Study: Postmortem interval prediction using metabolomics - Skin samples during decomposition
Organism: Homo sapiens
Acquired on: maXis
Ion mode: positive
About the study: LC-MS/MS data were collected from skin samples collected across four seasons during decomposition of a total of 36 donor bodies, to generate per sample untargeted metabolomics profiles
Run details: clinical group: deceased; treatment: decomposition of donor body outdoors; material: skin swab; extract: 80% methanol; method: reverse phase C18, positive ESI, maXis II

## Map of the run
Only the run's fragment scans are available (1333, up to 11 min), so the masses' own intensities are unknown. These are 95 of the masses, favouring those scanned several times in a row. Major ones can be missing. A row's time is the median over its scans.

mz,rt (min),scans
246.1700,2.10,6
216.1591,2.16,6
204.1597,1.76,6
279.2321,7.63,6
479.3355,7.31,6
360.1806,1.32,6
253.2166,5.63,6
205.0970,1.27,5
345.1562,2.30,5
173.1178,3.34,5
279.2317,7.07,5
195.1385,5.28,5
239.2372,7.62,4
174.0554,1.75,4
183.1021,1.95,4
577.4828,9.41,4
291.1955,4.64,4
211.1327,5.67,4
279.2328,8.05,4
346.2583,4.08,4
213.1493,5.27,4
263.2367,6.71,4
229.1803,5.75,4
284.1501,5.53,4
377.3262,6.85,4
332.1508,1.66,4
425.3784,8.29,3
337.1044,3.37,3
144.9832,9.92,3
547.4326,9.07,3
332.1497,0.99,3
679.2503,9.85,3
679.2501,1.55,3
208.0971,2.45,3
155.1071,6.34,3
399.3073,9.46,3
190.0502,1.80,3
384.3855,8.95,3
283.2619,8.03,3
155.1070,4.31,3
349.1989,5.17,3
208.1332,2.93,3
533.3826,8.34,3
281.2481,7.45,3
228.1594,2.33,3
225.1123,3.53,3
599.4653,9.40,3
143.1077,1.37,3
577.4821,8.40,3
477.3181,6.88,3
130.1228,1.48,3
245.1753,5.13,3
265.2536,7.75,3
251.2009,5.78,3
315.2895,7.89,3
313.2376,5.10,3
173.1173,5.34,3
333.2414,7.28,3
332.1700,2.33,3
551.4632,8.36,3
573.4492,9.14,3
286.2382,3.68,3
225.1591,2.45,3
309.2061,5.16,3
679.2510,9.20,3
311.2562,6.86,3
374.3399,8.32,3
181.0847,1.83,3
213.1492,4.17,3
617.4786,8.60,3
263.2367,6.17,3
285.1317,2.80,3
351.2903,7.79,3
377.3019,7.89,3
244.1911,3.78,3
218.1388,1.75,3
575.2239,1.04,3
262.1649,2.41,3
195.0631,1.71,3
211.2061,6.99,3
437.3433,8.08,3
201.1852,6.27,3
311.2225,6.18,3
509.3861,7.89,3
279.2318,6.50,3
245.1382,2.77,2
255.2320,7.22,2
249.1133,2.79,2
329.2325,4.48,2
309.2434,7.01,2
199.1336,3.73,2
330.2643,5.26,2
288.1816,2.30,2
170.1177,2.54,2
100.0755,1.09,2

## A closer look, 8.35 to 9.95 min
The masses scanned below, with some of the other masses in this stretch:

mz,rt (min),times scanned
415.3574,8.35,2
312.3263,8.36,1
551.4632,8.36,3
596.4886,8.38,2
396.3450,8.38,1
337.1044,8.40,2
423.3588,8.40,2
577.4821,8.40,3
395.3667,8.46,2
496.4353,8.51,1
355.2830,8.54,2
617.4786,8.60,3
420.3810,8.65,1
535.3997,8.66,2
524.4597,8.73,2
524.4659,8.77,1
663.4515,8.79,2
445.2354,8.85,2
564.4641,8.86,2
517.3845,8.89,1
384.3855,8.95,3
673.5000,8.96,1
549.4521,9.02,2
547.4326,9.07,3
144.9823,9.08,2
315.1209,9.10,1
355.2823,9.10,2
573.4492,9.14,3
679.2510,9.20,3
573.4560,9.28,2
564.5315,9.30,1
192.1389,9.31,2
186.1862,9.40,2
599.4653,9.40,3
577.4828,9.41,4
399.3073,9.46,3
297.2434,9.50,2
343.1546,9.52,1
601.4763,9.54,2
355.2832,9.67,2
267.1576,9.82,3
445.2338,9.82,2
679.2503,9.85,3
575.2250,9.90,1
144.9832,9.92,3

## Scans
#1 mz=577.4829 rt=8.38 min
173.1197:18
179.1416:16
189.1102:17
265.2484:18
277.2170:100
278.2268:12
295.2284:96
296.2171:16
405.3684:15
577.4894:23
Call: The ion is C36H65O5+.
Peak assignments:
  179.1416 = C12H19O+
  189.1102 = C9H17O4+
  277.2170 = C18H29O2+
  295.2284 = C18H31O3+
  577.4894 = C36H65O5+ precursor

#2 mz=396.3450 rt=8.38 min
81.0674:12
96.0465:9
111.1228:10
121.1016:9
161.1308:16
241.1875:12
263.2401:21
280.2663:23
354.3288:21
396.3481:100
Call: Tentative composition C24H46NO3+.

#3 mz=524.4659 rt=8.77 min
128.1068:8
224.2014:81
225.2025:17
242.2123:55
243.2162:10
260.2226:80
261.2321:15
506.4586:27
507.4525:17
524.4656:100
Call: The ion is C32H62NO4+.
Peak assignments:
  128.1068 = C7H14NO+
  224.2014 = C14H26NO+
  242.2123 = C14H28NO2+
  260.2226 = C14H30NO3+
  506.4586 = C32H60NO3+ (loss of H2O)
  524.4656 = C32H62NO4+ precursor

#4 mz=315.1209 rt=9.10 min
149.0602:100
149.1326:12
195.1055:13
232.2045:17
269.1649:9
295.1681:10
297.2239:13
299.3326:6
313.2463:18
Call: Tentatively Diethylene glycol dibenzoate, O=C(OCCOCCOC(=O)c1ccccc1)c1ccccc1 (C18H18O5, [M+H]+). A better scan would help confirm this.
Peak assignments:
  149.0602 = C9H9O2+
Candidates for C18H18O5 [M+H]+, with the chance of each:
  Diethylene glycol dibenzoate, O=C(OCCOCCOC(=O)c1ccccc1)c1ccccc1: 65%
  other: 35%

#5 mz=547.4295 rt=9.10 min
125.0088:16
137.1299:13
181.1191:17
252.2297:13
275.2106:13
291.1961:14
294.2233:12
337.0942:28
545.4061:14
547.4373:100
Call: Tentative composition C32H60NaO5+. This ion alone may not settle the call.

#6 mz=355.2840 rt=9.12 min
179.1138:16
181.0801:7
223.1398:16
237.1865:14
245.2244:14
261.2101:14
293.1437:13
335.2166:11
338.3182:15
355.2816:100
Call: Tentative composition C21H39O4+. A better scan would help confirm this.

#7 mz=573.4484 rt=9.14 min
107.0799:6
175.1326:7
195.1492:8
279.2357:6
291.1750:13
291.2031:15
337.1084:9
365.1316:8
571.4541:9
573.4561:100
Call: Tentative composition C34H62NaO5+. This ion alone may not settle the call.

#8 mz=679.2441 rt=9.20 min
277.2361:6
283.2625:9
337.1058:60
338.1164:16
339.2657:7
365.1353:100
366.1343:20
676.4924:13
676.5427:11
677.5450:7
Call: Tentative composition C35H35N8O5S+.
Candidates for C35H34N8O5S [M+H]+, with the chance of each:
  [C-]#[N+]C(=Cc1cc2c(s1)-c1ccc(N(C)CCOC(=O)NCc3ccc(COc4nc(N)nc5nc[nH]c45)cc3)cc1C2(C)C)C(=O)OC: 29%
  COC(=O)C(C#N)=Cc1cc2c(s1)-c1ccc(N(C)CCOC(=O)NCc3ccc(COc4nc(N)nc5nc[nH]c45)cc3)cc1C2(C)C: 8%
  other: 63%

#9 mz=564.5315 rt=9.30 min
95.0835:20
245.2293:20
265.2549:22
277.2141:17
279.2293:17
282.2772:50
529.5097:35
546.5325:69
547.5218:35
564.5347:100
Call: The ion is C36H70NO3+. A better scan would help confirm this. Some main peaks are unassigned, so the spectrum may be mixed.

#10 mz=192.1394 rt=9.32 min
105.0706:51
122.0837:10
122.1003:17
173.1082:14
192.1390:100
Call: Tentative composition C12H18NO+.
Peak assignments:
  105.0706 = C8H9+ (loss of C4H9NO)
  192.1390 = C12H18NO+ precursor

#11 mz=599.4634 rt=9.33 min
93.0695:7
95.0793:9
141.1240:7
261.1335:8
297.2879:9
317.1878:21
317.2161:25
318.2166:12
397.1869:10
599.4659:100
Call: Tentative composition C38H63O5+. A better scan would help confirm this.

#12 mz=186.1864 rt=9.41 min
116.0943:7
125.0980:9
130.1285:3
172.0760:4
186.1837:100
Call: Tentative composition C11H24NO+. A better scan would help confirm this.

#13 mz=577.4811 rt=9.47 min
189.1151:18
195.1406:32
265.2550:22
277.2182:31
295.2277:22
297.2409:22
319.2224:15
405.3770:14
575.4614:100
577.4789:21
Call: Tentative composition C36H65O5+.

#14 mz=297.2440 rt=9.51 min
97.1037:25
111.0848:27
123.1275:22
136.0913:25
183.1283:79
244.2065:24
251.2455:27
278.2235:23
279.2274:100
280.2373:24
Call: The ion is C18H33O3+. A better scan would help confirm this. Some main peaks are unassigned, so the spectrum may be mixed.

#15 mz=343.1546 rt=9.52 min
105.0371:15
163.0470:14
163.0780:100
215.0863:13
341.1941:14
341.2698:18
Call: The ion is C20H23O5+. A better scan would help confirm this. Some main peaks are unassigned, so the spectrum may be mixed.

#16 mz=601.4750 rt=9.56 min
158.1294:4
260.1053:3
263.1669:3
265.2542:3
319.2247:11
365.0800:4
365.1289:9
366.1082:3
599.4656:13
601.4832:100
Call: Tentative composition C36H66NaO5+. This ion alone may not settle the call.

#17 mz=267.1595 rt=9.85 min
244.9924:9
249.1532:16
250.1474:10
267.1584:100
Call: The ion is C15H23O4+. A better scan would help confirm this.

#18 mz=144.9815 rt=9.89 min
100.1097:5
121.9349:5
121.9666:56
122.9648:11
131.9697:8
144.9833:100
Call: Tentative composition C5H2N2NaS+. A better scan would help confirm this.

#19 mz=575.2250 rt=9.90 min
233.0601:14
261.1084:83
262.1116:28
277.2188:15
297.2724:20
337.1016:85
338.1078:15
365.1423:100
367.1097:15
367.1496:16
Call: C31H36NaO9+; most likely C31H36O9 as [M+Na]+. No structure assigned. A better scan would help confirm this.
Peak assignments:
  233.0601 = C16H9O2+
  261.1084 = C13H18NaO4+
  277.2188 = C18H29O2+
  337.1016 = C18H18NaO5+
  365.1423 = C22H21O5+

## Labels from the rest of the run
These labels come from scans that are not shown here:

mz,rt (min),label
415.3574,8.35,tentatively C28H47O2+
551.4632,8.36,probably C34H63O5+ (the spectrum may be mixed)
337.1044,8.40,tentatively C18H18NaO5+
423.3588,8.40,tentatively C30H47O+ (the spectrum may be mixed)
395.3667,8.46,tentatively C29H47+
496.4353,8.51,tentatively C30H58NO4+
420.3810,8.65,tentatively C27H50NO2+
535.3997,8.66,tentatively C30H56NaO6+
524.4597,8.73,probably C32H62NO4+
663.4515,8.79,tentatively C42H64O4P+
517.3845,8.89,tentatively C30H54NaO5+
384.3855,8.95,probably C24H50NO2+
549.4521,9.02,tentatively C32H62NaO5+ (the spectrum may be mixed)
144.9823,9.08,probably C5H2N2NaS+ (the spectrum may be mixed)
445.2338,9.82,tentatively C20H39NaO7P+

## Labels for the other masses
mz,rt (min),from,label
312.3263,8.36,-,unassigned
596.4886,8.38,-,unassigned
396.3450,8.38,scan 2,tentatively C24H46NO3+
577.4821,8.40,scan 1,C36H65O5+
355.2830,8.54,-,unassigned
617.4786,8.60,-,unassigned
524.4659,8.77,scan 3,C32H62NO4+
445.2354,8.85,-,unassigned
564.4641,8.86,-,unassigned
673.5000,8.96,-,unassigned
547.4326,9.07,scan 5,tentatively C32H60NaO5+
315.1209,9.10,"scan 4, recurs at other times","tentatively Diethylene glycol dibenzoate, C18H18O5 [M+H]+, usually a lab contaminant (perhaps background, or a peak's tail)"
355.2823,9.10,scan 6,tentatively C21H39O4+
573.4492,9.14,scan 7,tentatively C34H62NaO5+
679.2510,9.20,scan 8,tentatively C35H35N8O5S+
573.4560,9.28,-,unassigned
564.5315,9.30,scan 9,probably C36H70NO3+ (the spectrum may be mixed)
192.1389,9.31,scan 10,tentatively C12H18NO+
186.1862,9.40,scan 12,tentatively C11H24NO+
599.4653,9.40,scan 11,tentatively C38H63O5+
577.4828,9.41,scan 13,tentatively C36H65O5+
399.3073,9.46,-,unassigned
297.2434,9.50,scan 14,probably C18H33O3+ (the spectrum may be mixed)
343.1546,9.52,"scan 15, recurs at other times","probably C20H23O5+ (the spectrum may be mixed) (perhaps background, or a peak's tail)"
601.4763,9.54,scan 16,tentatively C36H66NaO5+
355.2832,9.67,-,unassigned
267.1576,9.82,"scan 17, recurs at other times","probably C15H23O4+ (perhaps background, or a peak's tail)"
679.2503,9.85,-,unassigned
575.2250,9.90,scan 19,probably C31H36O9 [M+Na]+
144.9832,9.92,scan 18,tentatively C5H2N2NaS+